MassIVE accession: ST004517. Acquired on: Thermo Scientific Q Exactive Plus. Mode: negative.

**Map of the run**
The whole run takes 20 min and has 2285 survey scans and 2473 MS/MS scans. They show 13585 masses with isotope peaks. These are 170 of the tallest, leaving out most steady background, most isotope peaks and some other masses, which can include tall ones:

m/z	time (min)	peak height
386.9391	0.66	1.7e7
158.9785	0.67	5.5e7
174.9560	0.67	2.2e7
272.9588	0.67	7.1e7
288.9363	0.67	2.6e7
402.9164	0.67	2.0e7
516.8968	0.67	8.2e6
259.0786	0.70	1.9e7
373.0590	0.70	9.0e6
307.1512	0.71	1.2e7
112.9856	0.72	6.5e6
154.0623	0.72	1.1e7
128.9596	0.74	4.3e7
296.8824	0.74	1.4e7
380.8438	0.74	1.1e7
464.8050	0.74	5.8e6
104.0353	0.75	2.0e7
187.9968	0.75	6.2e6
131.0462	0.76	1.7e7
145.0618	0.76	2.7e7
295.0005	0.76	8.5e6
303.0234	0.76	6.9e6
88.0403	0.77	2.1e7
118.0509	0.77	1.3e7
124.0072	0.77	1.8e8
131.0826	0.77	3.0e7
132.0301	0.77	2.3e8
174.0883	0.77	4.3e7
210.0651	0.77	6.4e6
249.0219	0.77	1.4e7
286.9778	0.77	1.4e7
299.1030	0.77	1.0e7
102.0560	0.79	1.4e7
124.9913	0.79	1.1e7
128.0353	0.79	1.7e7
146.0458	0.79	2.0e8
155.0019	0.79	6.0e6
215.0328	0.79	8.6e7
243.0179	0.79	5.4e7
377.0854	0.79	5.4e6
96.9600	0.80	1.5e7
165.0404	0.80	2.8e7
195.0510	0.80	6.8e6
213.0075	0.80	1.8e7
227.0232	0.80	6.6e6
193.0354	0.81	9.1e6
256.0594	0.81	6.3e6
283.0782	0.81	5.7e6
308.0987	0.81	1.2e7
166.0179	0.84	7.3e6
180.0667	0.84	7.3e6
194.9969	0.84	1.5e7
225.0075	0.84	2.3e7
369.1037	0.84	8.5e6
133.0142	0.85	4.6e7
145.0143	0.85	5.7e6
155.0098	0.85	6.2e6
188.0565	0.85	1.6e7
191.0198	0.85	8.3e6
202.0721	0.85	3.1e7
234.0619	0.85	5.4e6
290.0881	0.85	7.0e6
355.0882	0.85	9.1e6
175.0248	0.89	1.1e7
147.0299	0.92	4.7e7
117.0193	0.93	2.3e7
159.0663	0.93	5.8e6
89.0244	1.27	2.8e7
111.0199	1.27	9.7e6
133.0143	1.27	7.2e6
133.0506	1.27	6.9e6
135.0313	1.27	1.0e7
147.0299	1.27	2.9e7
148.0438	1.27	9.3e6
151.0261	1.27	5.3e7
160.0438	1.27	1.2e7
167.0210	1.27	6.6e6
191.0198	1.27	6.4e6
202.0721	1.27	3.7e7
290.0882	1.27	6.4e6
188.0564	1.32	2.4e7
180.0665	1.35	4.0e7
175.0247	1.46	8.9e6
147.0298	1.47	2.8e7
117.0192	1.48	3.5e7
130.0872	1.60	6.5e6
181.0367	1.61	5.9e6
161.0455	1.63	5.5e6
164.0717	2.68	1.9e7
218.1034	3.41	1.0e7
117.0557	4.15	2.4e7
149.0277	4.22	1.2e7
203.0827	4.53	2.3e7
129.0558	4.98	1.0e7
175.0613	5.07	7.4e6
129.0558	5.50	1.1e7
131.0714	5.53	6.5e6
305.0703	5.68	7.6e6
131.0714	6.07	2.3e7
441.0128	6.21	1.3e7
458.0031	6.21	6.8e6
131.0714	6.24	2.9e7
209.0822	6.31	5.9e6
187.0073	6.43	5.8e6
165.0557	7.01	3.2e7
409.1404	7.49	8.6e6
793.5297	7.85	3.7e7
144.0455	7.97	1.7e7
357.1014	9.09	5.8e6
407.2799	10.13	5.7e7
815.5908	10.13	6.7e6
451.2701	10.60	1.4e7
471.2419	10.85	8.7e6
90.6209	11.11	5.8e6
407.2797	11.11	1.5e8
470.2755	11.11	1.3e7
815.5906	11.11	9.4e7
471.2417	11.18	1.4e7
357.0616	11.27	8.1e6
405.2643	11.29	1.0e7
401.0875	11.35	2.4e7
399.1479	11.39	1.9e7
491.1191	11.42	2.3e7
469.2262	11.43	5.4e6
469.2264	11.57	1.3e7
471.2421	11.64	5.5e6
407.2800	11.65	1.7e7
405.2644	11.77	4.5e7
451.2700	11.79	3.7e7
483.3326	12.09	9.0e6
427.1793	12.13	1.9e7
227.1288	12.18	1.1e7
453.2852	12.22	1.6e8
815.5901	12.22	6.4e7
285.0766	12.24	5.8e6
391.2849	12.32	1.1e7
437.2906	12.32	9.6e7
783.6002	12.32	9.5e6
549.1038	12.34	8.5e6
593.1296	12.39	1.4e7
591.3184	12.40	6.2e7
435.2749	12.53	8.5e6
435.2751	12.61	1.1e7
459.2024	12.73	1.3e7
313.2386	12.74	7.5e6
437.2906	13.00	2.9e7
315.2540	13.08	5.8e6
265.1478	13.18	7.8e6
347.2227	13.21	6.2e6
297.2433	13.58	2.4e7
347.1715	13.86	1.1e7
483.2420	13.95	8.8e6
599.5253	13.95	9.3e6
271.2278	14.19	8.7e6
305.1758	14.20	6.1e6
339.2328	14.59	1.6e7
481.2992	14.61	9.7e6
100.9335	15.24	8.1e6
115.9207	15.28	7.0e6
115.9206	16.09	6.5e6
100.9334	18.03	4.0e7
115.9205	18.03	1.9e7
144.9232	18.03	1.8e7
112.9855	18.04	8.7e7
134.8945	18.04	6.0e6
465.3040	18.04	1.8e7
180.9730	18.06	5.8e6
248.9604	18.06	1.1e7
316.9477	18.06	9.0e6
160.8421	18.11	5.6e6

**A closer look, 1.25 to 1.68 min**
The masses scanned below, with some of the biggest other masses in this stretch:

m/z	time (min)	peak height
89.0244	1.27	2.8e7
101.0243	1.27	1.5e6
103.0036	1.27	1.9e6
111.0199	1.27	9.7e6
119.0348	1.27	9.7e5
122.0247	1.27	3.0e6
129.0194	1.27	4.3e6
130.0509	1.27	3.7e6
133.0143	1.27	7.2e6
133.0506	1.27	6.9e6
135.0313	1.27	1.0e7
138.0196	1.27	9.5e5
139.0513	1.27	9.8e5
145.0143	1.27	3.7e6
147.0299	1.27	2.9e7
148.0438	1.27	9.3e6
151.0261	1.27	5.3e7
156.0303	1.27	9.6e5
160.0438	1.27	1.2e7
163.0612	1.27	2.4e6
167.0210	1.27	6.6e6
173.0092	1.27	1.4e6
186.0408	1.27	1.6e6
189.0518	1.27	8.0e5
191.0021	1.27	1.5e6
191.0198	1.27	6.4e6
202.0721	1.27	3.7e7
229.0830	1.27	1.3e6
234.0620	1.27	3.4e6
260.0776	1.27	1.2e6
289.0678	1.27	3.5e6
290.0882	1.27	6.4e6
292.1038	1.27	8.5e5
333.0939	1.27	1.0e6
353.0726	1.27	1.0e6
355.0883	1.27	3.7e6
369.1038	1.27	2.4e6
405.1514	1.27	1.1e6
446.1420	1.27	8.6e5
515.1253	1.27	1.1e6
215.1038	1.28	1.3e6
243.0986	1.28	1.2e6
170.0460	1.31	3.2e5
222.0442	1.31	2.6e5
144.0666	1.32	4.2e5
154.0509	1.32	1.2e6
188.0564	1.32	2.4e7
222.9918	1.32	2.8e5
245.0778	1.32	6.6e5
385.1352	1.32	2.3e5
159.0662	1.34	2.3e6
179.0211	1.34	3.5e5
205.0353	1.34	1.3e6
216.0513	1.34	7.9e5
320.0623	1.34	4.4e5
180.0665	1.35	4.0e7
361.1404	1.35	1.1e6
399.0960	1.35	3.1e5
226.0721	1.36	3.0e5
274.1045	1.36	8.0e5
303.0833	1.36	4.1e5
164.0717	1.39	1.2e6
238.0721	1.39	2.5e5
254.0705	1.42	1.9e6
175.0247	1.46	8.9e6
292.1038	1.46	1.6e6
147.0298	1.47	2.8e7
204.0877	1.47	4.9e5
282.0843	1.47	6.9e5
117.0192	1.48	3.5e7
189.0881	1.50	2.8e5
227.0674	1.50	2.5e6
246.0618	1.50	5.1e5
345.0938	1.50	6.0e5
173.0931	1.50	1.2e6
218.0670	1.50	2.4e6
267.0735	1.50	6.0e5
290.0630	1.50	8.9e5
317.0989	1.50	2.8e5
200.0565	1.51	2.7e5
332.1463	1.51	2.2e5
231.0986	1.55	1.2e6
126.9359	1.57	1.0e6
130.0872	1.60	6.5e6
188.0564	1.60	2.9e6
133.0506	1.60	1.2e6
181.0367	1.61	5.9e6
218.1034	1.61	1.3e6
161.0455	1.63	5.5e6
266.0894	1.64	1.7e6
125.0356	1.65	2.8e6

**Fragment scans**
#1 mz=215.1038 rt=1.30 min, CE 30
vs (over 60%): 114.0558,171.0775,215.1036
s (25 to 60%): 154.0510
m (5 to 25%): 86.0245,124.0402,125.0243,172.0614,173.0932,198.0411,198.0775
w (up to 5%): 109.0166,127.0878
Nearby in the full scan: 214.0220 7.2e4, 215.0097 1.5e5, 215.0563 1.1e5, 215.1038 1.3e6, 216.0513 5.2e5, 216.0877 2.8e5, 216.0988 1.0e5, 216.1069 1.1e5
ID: Likely formula C9H16N2O4 ([M-H]-, ion C9H15N2O4-). Estimated probability 0.94. Likely class: Carboxylic acids and derivatives.
Chance of each structure for C9H16N2O4 [M-H]-: H-thr-pro-oh, CC(O)C(N)C(=O)N1CCCC1C(=O)O: 0.21 | prolylthreonine, CC(O)C(NC(=O)C1CCCN1)C(=O)O: 0.10 | something else: 0.69
Annotated peaks: 215.1036: C9H15N2O4- precursor | 198.0775: C9H12NO4- (loss of NH3) | 173.0932: C7H13N2O3- (loss of C2H2O) | 172.0614: C7H10NO4- (loss of C2H5N) | 171.0775: C7H11N2O3- (loss of C2H4O) | 154.0510: C7H8NO3- (loss of C2H7NO) | 127.0878: C6H11N2O- (loss of C3H4O3) | 125.0243: C6H5O3- (loss of C3H10N2O) | 124.0402: C6H6NO2- (loss of C3H9NO2) | 114.0558: C5H8NO2- (loss of C4H7NO2) | 86.0245: C3H4NO2- (loss of C6H11NO2)

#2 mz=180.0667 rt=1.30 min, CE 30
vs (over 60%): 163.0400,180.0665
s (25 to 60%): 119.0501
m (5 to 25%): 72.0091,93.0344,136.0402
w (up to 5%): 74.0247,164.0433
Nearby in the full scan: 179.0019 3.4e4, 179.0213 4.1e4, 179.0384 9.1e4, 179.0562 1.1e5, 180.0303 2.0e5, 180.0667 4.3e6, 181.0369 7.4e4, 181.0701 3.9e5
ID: Putatively Tyrosine (C9H11NO3, [M-H]-): NC(Cc1ccc(O)cc1)C(=O)O.
Annotated peaks: 180.0665: C9H10NO3- precursor | 163.0400: C9H7O3- (loss of NH3) | 119.0501: C8H7O- (loss of CH3NO2) | 93.0344: C6H5O- (loss of C3H5NO2) | 74.0247: C2H4NO2- glycinate | 72.0091: C2H2NO2- (loss of C7H8O)

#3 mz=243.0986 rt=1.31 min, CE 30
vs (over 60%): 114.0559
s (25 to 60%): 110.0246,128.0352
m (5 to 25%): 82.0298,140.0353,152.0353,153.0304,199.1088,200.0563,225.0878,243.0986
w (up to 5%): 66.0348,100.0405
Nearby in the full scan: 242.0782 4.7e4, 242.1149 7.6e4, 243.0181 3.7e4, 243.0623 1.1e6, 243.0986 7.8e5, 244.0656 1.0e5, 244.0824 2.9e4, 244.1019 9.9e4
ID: Ion formula C10H15N2O5-; adduct and structure open. Estimated probability 1.00. Likely class: Carboxylic acids and derivatives.
Annotated peaks: 243.0986: C10H15N2O5- precursor | 225.0878: C10H13N2O4- (loss of H2O) | 200.0563: C8H10NO5- (loss of C2H5N) | 199.1088: C9H15N2O3- (loss of CO2) | 153.0304: C6H5N2O3- (loss of C4H10O2) | 152.0353: C7H6NO3- (loss of C3H9NO2) | 140.0353: C6H6NO3- (loss of C4H9NO2) | 128.0352: C5H6NO3- (loss of C5H9NO2) | 114.0559: C5H8NO2- (loss of C5H7NO3) | 110.0246: C5H4NO2- (loss of C5H11NO3) | 100.0405: C4H6NO2- (loss of C6H9NO3) | 82.0298: C4H4NO- (loss of C6H11NO4) | 66.0348: C4H4N- (loss of C6H11NO5)

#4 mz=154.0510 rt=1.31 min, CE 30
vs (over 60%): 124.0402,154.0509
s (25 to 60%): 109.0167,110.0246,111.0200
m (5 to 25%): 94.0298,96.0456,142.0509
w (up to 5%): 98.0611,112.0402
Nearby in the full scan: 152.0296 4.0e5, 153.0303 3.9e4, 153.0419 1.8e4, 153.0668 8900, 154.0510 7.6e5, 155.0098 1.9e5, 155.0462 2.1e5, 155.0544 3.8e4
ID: Ion formula C7H8NO3-; adduct and structure open. May be an in-source fragment. Estimated probability 0.99.
Annotated peaks: 154.0509: C7H8NO3- precursor | 124.0402: C6H6NO2- (loss of CH2O) | 112.0402: C5H6NO2- (loss of C2H2O) | 110.0246: C5H4NO2- (loss of C2H4O) | 109.0167: C5H3NO2-• | 98.0611: C5H8NO- (loss of C2O2) | 96.0456: C5H6NO- (loss of C2H2O2) | 94.0298: C5H4NO- (loss of C2H4O2)

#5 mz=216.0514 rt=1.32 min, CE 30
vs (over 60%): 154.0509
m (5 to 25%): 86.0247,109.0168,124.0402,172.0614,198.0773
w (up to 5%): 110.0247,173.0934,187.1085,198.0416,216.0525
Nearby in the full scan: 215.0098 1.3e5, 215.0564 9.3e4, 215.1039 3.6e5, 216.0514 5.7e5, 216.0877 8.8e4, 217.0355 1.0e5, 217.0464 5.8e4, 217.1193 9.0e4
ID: Ion formula C8H10NO6-; adduct and structure open. Estimated probability 0.99.
Annotated peaks: 216.0525: C8H10NO6- precursor | 198.0416: C8H8NO5- (loss of H2O) | 172.0614: C7H10NO4- (loss of CO2) | 154.0509: C7H8NO3- (loss of CH2O3) | 124.0402: C6H6NO2- (loss of C2H4O4) | 110.0247: C5H4NO2- (loss of C3H6O4) | 86.0247: C3H4NO2- (loss of C5H6O4)

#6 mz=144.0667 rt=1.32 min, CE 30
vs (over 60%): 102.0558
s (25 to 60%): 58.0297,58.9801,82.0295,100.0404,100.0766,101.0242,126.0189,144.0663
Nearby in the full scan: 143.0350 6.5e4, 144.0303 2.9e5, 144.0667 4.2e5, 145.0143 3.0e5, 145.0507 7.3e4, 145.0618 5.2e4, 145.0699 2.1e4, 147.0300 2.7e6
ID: Best structure, with high confidence: 4-acetamidobutanoate, CC(=O)NCCCC(=O)O (C6H11NO3, [M-H]-). Estimated probability 0.97. Likely class: Carboxylic acids and derivatives.
Chance of each structure for C6H11NO3 [M-H]-: 4-acetamidobutanoate, CC(=O)NCCCC(=O)O: 0.97 | something else: 0.03
Annotated peaks: 144.0663: C6H10NO3- precursor | 102.0558: C4H8NO2- (loss of C2H2O) | 101.0242: C4H5O3- (loss of C2H5N) | 100.0766: C5H10NO- (loss of CO2) | 100.0404: C4H6NO2- (loss of C2H4O) | 82.0295: C4H4NO- (loss of C2H6O2) | 58.0297: C2H4NO- (loss of C4H6O2)

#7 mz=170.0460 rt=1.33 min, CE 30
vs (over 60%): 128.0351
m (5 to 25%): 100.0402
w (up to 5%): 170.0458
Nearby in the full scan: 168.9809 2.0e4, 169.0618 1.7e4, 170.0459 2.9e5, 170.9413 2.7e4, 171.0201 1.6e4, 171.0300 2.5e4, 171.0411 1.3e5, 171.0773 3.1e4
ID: Ion formula C7H8NO4-; adduct and structure open. May be an in-source fragment. Estimated probability 1.00.
Annotated peaks: 170.0458: C7H8NO4- precursor | 128.0351: C5H6NO3- (loss of C2H2O) | 100.0402: C4H6NO2- (loss of C3H2O2)

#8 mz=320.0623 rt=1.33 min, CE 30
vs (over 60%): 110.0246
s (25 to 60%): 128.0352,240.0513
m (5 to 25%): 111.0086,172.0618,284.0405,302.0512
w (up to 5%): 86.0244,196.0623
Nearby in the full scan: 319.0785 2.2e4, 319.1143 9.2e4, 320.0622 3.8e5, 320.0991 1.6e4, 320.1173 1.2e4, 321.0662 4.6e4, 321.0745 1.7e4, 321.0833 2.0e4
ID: Likely formula C11H15NO10 ([M-H]-, ion C11H14NO10-). Estimated probability 1.00. Likely class: Carboxylic acids and derivatives.
Chance of each structure for C11H15NO10 [M-H]-: O=C(O)CCC(NC(=O)CC(O)(CC(=O)O)C(=O)O)C(=O)O: 0.47 | O=C(O)CCC(NC(=O)C(O)(CC(=O)O)CC(=O)O)C(=O)O: 0.30 | something else: 0.23
Annotated peaks: 302.0512: C11H12NO9- (loss of H2O) | 284.0405: C11H10NO8- (loss of 2 H2O) | 240.0513: C10H10NO6- (loss of CH4O4) | 196.0623: C9H10NO4- (loss of C2H4O6) | 172.0618: C7H10NO4- (loss of C4H4O6) | 128.0352: C5H6NO3- (loss of C6H8O7) | 111.0086: C5H3O3- | 110.0246: C5H4NO2- | 86.0244: C3H4NO2-

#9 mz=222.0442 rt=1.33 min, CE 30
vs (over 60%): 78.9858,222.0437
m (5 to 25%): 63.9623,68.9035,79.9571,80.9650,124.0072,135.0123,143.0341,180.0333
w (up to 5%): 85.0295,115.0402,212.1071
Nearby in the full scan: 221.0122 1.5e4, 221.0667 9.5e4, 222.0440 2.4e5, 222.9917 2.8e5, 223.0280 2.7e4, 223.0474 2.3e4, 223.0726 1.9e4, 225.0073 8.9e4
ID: Likely formula C7H13NO5S ([M-H]-, ion C7H12NO5S-). Estimated probability 0.95. Likely class: Carboxylic acids and derivatives.
Chance of each structure for C7H13NO5S [M-H]-: N-acetyl-methionine sulfone, CC(=O)NC(CCS(C)(=O)=O)C(=O)O: 0.45 | something else: 0.55
Annotated peaks: 222.0437: C7H12NO5S- precursor | 180.0333: C5H10NO4S- (loss of C2H2O) | 143.0341: C6H7O4- (loss of CH5NOS) | 135.0123: C4H7O3S- (loss of C3H5NO2) | 124.0072: C2H6NO3S- (loss of C5H6O2) | 115.0402: C5H7O3- (loss of C2H5NO2S) | 85.0295: C4H5O2- (loss of C3H7NO3S) | 80.9650: HO3S- (loss of C7H11NO2) | 78.9858: CH3O2S- (loss of C6H9NO3)

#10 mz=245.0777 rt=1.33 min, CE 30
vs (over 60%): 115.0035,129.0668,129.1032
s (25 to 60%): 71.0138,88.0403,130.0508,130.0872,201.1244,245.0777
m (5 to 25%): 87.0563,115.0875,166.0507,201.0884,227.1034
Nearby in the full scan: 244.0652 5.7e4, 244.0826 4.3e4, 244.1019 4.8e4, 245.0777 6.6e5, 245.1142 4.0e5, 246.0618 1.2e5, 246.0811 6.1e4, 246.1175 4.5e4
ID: Likely formula C9H14N2O6 ([M-H]-, ion C9H13N2O6-). Estimated probability 1.00.
Annotated peaks: 245.0777: C9H13N2O6- precursor | 201.0884: C8H13N2O4- (loss of CO2) | 166.0507: C8H8NO3- (loss of CH5NO3) | 130.0872: C6H12NO2- (loss of C3HNO4) | 130.0508: C5H8NO3- (loss of C4H5NO3) | 129.1032: C6H13N2O- (loss of C3O5) | 129.0668: C5H9N2O2- (loss of C4H4O4) | 115.0875: C5H11N2O- (loss of C4H2O5) | 115.0035: C4H3O4- (loss of C5H10N2O2) | 88.0403: C3H6NO2- (loss of C6H7NO4) | 87.0563: C3H7N2O- (loss of C6H6O5) | 71.0138: C3H3O2- (loss of C6H10N2O4)

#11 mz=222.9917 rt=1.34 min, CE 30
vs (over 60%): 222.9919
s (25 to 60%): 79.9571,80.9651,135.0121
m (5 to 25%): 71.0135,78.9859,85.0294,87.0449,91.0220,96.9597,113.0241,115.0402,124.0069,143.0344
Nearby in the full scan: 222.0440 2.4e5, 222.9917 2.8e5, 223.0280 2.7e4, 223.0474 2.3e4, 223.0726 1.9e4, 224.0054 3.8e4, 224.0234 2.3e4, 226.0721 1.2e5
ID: Likely formula C6H8O7S ([M-H]-, ion C6H7O7S-). Estimated probability 0.93.
Annotated peaks: 222.9919: C6H7O7S- precursor | 143.0344: C6H7O4- (loss of SO3) | 135.0121: C4H7O3S- (loss of C2O4) | 115.0402: C5H7O3- (loss of CO4S) | 113.0241: C5H5O3- (loss of CH2O4S) | 96.9597: HO4S- (loss of C6H6O3) | 91.0220: C3H7OS- (loss of C3O6) | 87.0449: C4H7O2- (loss of C2O5S) | 85.0294: C4H5O2- (loss of C2H2O5S) | 80.9651: HO3S- (loss of C6H6O4) | 78.9859: CH3O2S- (loss of C5H4O5) | 71.0135: C3H3O2- (loss of C3H4O5S)

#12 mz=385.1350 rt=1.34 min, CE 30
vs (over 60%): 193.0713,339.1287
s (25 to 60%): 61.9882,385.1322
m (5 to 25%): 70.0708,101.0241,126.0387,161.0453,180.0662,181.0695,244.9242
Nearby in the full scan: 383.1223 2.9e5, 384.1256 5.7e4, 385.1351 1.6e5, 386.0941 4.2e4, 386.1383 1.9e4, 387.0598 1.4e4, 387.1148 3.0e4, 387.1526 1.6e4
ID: Ion formula C14H25O12-; adduct and structure open. Estimated probability 0.92.
Annotated peaks: 385.1322: C14H25O12- precursor | 339.1287: C13H23O10- (loss of CH2O2) | 193.0713: C7H13O6- (loss of C7H12O6) | 161.0453: C6H9O5- | 101.0241: C4H5O3-

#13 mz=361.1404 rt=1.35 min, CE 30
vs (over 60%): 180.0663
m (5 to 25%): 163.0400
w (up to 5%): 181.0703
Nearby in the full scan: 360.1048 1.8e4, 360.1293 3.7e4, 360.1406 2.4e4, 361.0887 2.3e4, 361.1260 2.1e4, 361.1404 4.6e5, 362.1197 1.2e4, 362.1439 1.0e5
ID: Appears at about the same time as scan 2, and the two masses fit one molecule, C9H11NO3, as [M-H]- there and [2M-H]- here. The ion is then C18H21N2O6-.
Annotated peaks: 180.0663: C9H10NO3- (loss of C9H11NO3) | 163.0400: C9H7O3- (loss of C9H14N2O3)

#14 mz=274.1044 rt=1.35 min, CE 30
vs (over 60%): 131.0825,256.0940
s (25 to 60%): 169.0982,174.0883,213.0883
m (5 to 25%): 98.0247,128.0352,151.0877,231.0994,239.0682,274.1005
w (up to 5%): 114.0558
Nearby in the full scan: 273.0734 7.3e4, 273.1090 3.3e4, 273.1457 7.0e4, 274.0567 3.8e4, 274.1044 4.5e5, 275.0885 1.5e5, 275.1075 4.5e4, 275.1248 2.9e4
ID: Ion formula C10H16N3O6-; adduct and structure open. Estimated probability 1.00. Likely class: Carboxylic acids and derivatives.
Annotated peaks: 256.0940: C10H14N3O5- (loss of H2O) | 231.0994: C9H15N2O5- (loss of HNCO) | 213.0883: C9H13N2O4- (loss of CH3NO2) | 174.0883: C6H12N3O3- (loss of C4H4O3) | 169.0982: C8H13N2O2- (loss of C2H3NO4) | 151.0877: C8H11N2O- (loss of C2H5NO5) | 131.0825: C5H11N2O2- (loss of C5H5NO4) | 128.0352: C5H6NO3- (loss of C5H10N2O3) | 114.0558: C5H8NO2- (loss of C5H8N2O4) | 98.0247: C4H4NO2- (loss of C6H12N2O4)

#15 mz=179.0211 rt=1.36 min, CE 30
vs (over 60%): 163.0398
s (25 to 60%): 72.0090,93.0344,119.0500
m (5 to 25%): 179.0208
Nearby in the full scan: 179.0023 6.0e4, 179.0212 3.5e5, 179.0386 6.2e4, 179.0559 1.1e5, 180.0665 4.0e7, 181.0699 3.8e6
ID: No confident match or formula.

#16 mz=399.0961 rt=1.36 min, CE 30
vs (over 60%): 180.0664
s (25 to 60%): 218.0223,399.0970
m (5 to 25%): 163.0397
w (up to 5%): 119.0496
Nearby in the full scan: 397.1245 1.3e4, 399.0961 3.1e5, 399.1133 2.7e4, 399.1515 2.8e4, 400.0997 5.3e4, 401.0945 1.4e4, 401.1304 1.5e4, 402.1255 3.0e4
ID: Tentative formulas, best first: C16H20N2O8P- 0.37.

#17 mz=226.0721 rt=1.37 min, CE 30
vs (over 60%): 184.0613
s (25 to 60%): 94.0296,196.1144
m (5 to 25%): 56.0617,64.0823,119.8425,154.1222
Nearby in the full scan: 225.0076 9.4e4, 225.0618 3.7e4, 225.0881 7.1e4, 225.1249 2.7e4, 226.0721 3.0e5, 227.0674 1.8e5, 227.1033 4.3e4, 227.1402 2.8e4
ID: Elutes with scan 2, and together they fit one molecule, C9H11NO3, as [M-H]- there and [M+HCOO]- here. The ion is then C10H12NO5-.
Annotated peaks: 184.0613: C8H10NO4- (loss of C2H2O) | 94.0296: C5H4NO- (loss of C5H8O4)

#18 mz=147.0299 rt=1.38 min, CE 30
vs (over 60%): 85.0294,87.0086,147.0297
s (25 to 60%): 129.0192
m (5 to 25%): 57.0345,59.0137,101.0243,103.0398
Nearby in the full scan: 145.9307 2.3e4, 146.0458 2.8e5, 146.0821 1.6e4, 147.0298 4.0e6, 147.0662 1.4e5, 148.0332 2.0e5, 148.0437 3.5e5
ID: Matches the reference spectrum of Citramalic acid. Formula C5H8O5, ion [M-H]-, structure CC(O)(CC(=O)O)C(=O)O.
Annotated peaks: 147.0297: C5H7O5- precursor | 129.0192: C5H5O4- (loss of H2O) | 103.0398: C4H7O3- (loss of CO2) | 101.0243: C4H5O3- (loss of CH2O2) | 87.0086: C3H3O3- (loss of C2H4O2) | 85.0294: C4H5O2- (loss of CH2O3) | 59.0137: C2H3O2- acetate or sugar cross-ring ion | 57.0345: C3H5O- (loss of C2H2O4)

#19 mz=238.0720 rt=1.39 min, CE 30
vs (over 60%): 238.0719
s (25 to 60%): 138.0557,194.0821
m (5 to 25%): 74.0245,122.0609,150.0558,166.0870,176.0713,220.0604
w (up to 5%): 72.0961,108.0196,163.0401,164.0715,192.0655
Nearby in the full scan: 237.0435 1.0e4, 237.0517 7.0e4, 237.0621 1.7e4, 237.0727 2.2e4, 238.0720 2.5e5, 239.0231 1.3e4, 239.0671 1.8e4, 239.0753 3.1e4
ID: Ion formula C11H12NO5-; adduct and structure open. Estimated probability 1.00.
Annotated peaks: 238.0719: C11H12NO5- precursor | 220.0604: C11H10NO4- (loss of H2O) | 194.0821: C10H12NO3- (loss of CO2) | 192.0655: C10H10NO3- (loss of CH2O2) | 176.0713: C10H10NO2- (loss of CH2O3) | 166.0870: C9H12NO2- (loss of C2O3) | 164.0715: C9H10NO2- (loss of C2H2O3) | 163.0401: C9H7O3- (loss of C2H5NO2) | 150.0558: C8H8NO2- (loss of C3H4O3) | 138.0557: C7H8NO2- (loss of C4H4O3) | 122.0609: C7H8NO- (loss of C4H4O4) | 74.0245: C2H4NO2- (loss of C9H8O3)

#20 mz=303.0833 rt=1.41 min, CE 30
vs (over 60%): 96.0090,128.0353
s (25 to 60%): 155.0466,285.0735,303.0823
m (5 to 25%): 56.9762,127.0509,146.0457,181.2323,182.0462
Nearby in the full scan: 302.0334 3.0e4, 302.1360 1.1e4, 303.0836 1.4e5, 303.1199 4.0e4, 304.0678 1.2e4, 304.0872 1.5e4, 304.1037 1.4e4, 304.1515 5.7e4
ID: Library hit: spaglumic acid; C11H16N2O8; [M-H]-; CC(=O)NC(CC(=O)O)C(=O)NC(CCC(=O)O)C(=O)O. Compound class: Organic acids and derivatives > Carboxylic acids and derivatives.
Annotated peaks: 303.0823: C11H15N2O8- precursor | 182.0462: C8H8NO4- (loss of C3H7NO4) | 155.0466: C6H7N2O3- (loss of C5H8O5) | 146.0457: C5H8NO4- (loss of C6H7NO4) | 128.0353: C5H6NO3- (loss of C6H9NO5) | 96.0090: C4H2NO2-

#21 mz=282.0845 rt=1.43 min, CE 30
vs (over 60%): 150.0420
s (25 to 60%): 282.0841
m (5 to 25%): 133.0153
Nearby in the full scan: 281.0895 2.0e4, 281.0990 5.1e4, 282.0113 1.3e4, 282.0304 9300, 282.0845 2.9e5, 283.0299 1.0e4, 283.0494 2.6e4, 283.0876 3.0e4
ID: Neutral formula C10H13N5O5 ([M-H]-); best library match Guanosine, SMILES Nc1nc(=O)c2ncn(C3OC(CO)C(O)C3O)c2[nH]1.
Annotated peaks: 282.0841: C10H12N5O5- precursor | 150.0420: C5H4N5O- (loss of C5H8O4)

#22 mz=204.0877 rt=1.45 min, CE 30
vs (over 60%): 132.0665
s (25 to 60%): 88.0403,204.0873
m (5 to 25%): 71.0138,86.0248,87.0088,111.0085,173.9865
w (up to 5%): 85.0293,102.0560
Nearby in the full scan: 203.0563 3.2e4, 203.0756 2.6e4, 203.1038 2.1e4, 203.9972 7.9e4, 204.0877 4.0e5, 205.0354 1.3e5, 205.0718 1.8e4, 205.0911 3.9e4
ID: Level 3: related to the [M-H]- ion of pantothenic acid, CC(C)(CO)C(O)C(=O)NCCC(=O)O, with -CH2 (-14.0157 Da). (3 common, 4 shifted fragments) Formula C8H15NO5, [M-H]-. The scaffold is a hypothesis.
Annotated peaks: 204.0873: C8H14NO5- precursor | 132.0665: C5H10NO3- (loss of C3H4O2) | 102.0560: C4H8NO2- (loss of C4H6O3) | 88.0403: C3H6NO2- (loss of C5H8O3) | 85.0293: C4H5O2- (loss of C4H9NO3) | 71.0138: C3H3O2- (loss of C5H11NO3)

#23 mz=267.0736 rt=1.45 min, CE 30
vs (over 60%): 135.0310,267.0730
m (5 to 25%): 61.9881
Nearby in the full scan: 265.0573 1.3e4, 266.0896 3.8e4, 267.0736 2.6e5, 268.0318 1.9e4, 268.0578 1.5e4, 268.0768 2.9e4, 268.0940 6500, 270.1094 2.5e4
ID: Ion formula C10H11N4O5-; adduct and structure open. Estimated probability 1.00.
Annotated peaks: 267.0730: C10H11N4O5- precursor | 135.0310: C5H3N4O- (loss of C5H8O4)

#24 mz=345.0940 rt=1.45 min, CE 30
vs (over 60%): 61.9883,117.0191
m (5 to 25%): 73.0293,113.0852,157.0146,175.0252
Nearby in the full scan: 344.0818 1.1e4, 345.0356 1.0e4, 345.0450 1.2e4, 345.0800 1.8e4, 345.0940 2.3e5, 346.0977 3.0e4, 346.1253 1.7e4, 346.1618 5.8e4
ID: Best ion formula, uncertain: C13H17N2O9-. This ion alone may not settle the call. Estimated probability 0.68.
Annotated peaks: 175.0252: C6H7O6- (loss of C7H10N2O3) | 157.0146: C6H5O5- (loss of C7H12N2O4) | 117.0191: C4H5O4- | 73.0293: C3H5O2-

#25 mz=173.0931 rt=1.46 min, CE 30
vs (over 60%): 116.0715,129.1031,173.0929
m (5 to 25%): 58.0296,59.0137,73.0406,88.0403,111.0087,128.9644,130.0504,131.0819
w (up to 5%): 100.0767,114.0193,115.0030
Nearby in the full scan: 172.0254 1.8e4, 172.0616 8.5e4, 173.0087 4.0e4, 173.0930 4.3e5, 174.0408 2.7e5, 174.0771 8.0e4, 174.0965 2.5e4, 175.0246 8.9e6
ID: Ion formula C7H13N2O3-; adduct and structure open. Estimated probability 1.00. Likely class: Carboxylic acids and derivatives.
Annotated peaks: 173.0929: C7H13N2O3- precursor | 131.0819: C5H11N2O2- (loss of C2H2O) | 130.0504: C5H8NO3- (loss of C2H5N) | 129.1031: C6H13N2O- (loss of CO2) | 116.0715: C5H10NO2- (loss of C2H3NO) | 114.0193: C4H4NO3- (loss of C3H9N) | 100.0767: C5H10NO- (loss of C2H3NO2) | 88.0403: C3H6NO2- (loss of C4H7NO) | 73.0406: C2H5N2O- (loss of C5H8O2) | 59.0137: C2H3O2- (loss of C5H10N2O) | 58.0296: C2H4NO- (loss of C5H9NO2)

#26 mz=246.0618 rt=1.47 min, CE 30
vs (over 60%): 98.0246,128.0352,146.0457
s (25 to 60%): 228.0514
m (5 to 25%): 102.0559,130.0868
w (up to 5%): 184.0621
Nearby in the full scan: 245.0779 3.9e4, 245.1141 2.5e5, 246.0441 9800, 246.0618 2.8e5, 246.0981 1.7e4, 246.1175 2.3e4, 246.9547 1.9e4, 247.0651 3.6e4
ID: Ion formula C9H12NO7-; adduct and structure open. Estimated probability 1.00. Likely class: Carboxylic acids and derivatives.
Annotated peaks: 228.0514: C9H10NO6- (loss of H2O) | 184.0621: C8H10NO4- (loss of CH2O3) | 146.0457: C5H8NO4- (loss of C4H4O3) | 130.0868: C6H12NO2- (loss of C3O5) | 128.0352: C5H6NO3- (loss of C4H6O4) | 102.0559: C4H8NO2- (loss of C5H4O5) | 98.0246: C4H4NO2- (loss of C5H8O5)

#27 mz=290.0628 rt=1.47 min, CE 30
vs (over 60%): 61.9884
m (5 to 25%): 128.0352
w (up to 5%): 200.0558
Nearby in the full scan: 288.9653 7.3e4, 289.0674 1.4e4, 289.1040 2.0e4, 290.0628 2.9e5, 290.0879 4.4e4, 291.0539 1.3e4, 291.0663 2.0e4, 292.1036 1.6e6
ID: Formula only (level 4): ion C9H12N3O8-; adduct uncertain.
Annotated peaks: 200.0558: C8H10NO5- (loss of CH2N2O3) | 128.0352: C5H6NO3- (loss of C4H6N2O5)

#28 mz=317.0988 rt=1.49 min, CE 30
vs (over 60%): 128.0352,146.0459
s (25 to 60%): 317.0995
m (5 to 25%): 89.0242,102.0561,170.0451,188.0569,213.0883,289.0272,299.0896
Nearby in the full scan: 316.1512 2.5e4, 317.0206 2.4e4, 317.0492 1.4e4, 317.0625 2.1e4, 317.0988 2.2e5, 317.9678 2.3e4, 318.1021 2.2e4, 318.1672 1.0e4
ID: Likely formula C12H18N2O8 ([M-H]-, ion C12H17N2O8-). Estimated probability 0.93. Likely class: Carboxylic acids and derivatives. This scan alone may not settle the call.
Chance of each structure for C12H18N2O8 [M-H]-: CC(=O)NC(CCC(=O)NC(CCC(=O)O)C(=O)O)C(=O)O (in silico): 0.12 | CC(=O)NC(CCC(=O)O)C(=O)NC(CCC(=O)O)C(=O)O: 0.08 | something else: 0.80
Annotated peaks: 317.0995: C12H17N2O8- precursor | 213.0883: C9H13N2O4- (loss of C3H4O4) | 188.0569: C7H10NO5- (loss of C5H7NO3) | 170.0451: C7H8NO4- (loss of C5H9NO4) | 146.0459: C5H8NO4- (loss of C7H9NO4) | 128.0352: C5H6NO3- (loss of C7H11NO5) | 102.0561: C4H8NO2- | 89.0242: C3H5O3-

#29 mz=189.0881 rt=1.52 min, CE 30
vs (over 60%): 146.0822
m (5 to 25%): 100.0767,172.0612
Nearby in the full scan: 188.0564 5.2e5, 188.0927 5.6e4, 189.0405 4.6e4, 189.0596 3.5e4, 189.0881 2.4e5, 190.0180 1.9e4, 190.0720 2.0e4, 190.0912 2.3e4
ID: Likely formula C7H14N2O4 ([M-H]-, ion C7H13N2O4-). Estimated probability 0.99. Likely class: Carboxylic acids and derivatives.
Annotated peaks: 172.0612: C7H10NO4- (loss of NH3) | 146.0822: C6H12NO3- (loss of HNCO) | 100.0767: C5H10NO- (loss of C2H3NO3)

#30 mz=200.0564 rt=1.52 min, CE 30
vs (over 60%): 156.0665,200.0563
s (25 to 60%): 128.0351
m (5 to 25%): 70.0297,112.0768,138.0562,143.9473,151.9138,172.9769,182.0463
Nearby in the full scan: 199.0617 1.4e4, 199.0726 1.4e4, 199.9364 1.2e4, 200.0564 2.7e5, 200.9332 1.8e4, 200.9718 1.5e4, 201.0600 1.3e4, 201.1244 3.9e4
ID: Ion formula C8H10NO5-; adduct and structure open. Estimated probability 1.00. Likely class: Carboxylic acids and derivatives.
Annotated peaks: 200.0563: C8H10NO5- precursor | 182.0463: C8H8NO4- (loss of H2O) | 156.0665: C7H10NO3- (loss of CO2) | 138.0562: C7H8NO2- (loss of CH2O3) | 128.0351: C5H6NO3- (loss of C3H4O2) | 112.0768: C6H10NO- (loss of C2O4) | 70.0297: C3H4NO- (loss of C5H6O4)

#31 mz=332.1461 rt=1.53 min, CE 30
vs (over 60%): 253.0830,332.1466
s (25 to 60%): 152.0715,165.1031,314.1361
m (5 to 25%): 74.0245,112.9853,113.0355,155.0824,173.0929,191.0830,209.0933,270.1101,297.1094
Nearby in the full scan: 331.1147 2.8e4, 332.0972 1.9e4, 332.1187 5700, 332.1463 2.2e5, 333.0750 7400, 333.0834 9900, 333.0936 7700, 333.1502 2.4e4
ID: Ion formula C13H22N3O7-; adduct and structure open. Estimated probability 1.00. Likely class: Polypeptides.
Annotated peaks: 332.1466: C13H22N3O7- precursor | 314.1361: C13H20N3O6- (loss of H2O) | 297.1094: C13H17N2O6- (loss of H2O + NH3) | 270.1101: C11H16N3O5- (loss of C2H6O2) | 253.0830: C11H13N2O5- | 209.0933: C10H13N2O3- (loss of C3H9NO4) | 191.0830: C10H11N2O2- | 173.0929: C7H13N2O3- (loss of C6H9NO4) | 165.1031: C9H13N2O- (loss of C4H9NO6) | 155.0824: C7H11N2O2- (loss of C6H11NO5) | 152.0715: C8H10NO2- (loss of C5H12N2O5) | 113.0355: C4H5N2O2- | 74.0245: C2H4NO2-

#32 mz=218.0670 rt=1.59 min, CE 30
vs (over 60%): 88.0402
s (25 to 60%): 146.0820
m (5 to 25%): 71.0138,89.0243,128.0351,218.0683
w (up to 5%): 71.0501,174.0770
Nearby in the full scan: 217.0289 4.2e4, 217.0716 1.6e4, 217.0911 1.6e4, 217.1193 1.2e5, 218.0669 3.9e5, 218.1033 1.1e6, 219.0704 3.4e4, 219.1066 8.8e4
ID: Ion formula C8H12NO6-; adduct and structure open. Estimated probability 1.00. Likely class: Carboxylic acids and derivatives.
Annotated peaks: 218.0683: C8H12NO6- precursor | 174.0770: C7H12NO4- (loss of CO2) | 146.0820: C6H12NO3- (loss of C2O3) | 128.0351: C5H6NO3- (loss of C3H6O3) | 89.0243: C3H5O3- (loss of C5H7NO3) | 88.0402: C3H6NO2- (loss of C5H6O4) | 71.0501: C4H7O- (loss of C4H5NO5) | 71.0138: C3H3O2- (loss of C5H9NO4)

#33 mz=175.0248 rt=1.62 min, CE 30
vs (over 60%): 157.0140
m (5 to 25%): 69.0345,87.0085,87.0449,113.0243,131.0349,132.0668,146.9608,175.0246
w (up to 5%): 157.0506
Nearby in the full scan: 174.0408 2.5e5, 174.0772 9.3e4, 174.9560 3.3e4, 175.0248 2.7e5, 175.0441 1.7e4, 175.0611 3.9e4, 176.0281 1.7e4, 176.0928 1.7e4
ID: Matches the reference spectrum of Tricarballylic acid. Formula C6H8O6, ion [M-H]-, structure O=C(O)CC(CC(=O)O)C(=O)O.
Annotated peaks: 175.0246: C6H7O6- precursor | 157.0140: C6H5O5- (loss of H2O) | 131.0349: C5H7O4- (loss of CO2) | 113.0243: C5H5O3- (loss of CH2O3) | 87.0449: C4H7O2- (loss of C2O4) | 69.0345: C4H5O- (loss of C2H2O5)

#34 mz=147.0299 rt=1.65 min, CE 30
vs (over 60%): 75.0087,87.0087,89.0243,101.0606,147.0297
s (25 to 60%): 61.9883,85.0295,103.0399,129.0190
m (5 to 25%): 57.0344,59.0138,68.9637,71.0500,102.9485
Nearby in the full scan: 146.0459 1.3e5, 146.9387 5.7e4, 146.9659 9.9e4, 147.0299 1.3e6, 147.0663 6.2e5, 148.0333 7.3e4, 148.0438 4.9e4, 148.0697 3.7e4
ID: Ion formula C5H7O5-; adduct and structure open. Estimated probability 1.00.
Annotated peaks: 147.0297: C5H7O5- precursor | 129.0190: C5H5O4- (loss of H2O) | 103.0399: C4H7O3- (loss of CO2) | 89.0243: C3H5O3- (loss of C2H2O2) | 87.0087: C3H3O3- (loss of C2H4O2) | 85.0295: C4H5O2- (loss of CH2O3) | 75.0087: C2H3O3- (loss of C3H4O2) | 59.0138: C2H3O2- (loss of C3H4O3) | 57.0344: C3H5O- (loss of C2H2O4)

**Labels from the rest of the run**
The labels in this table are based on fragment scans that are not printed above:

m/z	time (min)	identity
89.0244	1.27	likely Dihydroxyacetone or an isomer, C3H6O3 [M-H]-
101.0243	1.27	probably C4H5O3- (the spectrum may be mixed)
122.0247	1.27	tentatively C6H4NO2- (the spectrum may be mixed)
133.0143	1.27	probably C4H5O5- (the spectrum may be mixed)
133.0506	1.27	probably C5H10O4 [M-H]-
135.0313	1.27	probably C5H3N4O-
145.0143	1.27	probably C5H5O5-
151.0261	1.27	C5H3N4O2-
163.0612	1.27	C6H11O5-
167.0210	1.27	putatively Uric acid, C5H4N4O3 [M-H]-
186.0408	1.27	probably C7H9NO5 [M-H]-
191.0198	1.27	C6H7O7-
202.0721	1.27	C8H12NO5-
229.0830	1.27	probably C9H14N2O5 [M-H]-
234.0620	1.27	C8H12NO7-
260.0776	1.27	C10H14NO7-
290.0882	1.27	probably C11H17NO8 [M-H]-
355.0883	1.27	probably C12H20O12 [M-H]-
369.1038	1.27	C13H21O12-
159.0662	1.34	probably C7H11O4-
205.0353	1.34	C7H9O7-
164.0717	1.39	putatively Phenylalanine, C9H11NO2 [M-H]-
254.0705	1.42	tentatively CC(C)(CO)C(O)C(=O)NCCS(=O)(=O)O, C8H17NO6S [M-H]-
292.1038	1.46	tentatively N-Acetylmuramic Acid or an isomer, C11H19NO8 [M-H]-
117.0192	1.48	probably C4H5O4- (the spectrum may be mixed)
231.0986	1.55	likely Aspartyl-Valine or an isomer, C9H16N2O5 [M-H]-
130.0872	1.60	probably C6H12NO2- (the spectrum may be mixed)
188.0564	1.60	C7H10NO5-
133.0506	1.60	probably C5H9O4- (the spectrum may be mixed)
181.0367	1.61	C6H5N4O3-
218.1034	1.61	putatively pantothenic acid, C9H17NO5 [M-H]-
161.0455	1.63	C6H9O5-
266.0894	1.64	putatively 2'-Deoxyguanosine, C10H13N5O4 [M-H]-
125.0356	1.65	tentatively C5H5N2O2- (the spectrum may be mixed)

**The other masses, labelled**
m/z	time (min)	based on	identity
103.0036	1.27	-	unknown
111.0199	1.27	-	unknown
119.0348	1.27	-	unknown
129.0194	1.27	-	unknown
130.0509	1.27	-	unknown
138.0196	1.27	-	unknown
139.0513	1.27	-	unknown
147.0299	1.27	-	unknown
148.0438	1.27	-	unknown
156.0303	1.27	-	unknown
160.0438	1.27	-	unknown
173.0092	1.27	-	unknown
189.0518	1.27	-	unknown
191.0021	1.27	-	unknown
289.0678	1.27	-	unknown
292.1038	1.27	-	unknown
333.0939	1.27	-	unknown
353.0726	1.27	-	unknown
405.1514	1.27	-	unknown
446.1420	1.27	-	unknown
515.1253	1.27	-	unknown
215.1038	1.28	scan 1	probably C9H16N2O4 [M-H]-
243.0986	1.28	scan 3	C10H15N2O5-
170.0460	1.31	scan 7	C7H8NO4-
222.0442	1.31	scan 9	probably C7H13NO5S [M-H]-
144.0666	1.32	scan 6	4-acetamidobutanoate, C6H11NO3 [M-H]-
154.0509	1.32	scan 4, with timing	C7H8NO3-, probably an in-source fragment of the molecule that gives 216.0513 (C8H10NO6-)
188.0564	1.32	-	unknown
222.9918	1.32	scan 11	probably C6H8O7S [M-H]-
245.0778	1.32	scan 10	probably C9H14N2O6 [M-H]-
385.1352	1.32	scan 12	C14H25O12-
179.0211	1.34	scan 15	unknown
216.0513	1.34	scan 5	C8H10NO6-
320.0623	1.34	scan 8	probably C11H15NO10 [M-H]-
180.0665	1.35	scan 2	putatively Tyrosine, C9H11NO3 [M-H]-
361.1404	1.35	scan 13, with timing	probably [2M-H]- of the molecule that gives 180.0665 (putatively Tyrosine)
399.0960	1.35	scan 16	unknown
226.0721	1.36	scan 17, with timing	probably [M+HCOO]- of the molecule that gives 180.0665 (putatively Tyrosine)
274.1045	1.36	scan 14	C10H16N3O6-
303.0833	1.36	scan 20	putatively spaglumic acid, C11H16N2O8 [M-H]-
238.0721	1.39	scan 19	C11H12NO5-
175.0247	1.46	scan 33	putatively Tricarballylic acid, C6H8O6 [M-H]-
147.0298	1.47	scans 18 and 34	putatively Citramalic acid, C5H8O5 [M-H]-
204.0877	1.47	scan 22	probably C8H15NO5 [M-H]-
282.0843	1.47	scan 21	putatively Guanosine, C10H13N5O5 [M-H]-
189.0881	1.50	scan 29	probably C7H14N2O4 [M-H]-
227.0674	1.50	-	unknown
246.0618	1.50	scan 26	C9H12NO7-
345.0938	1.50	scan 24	tentatively C13H17N2O9-
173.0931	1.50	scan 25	C7H13N2O3-
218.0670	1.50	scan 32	C8H12NO6-
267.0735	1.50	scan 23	C10H11N4O5-
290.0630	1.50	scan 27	C9H12N3O8-
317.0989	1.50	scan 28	probably C12H18N2O8 [M-H]-
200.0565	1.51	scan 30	C8H10NO5-
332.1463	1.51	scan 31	C13H22N3O7-
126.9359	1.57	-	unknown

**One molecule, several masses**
- At 1.35 min, 3 masses probably come from one molecule, putatively Tyrosine (C9H11NO3): 180.0665 [M-H]-, 226.0721 [M+HCOO]- and 361.1404 [2M-H]-.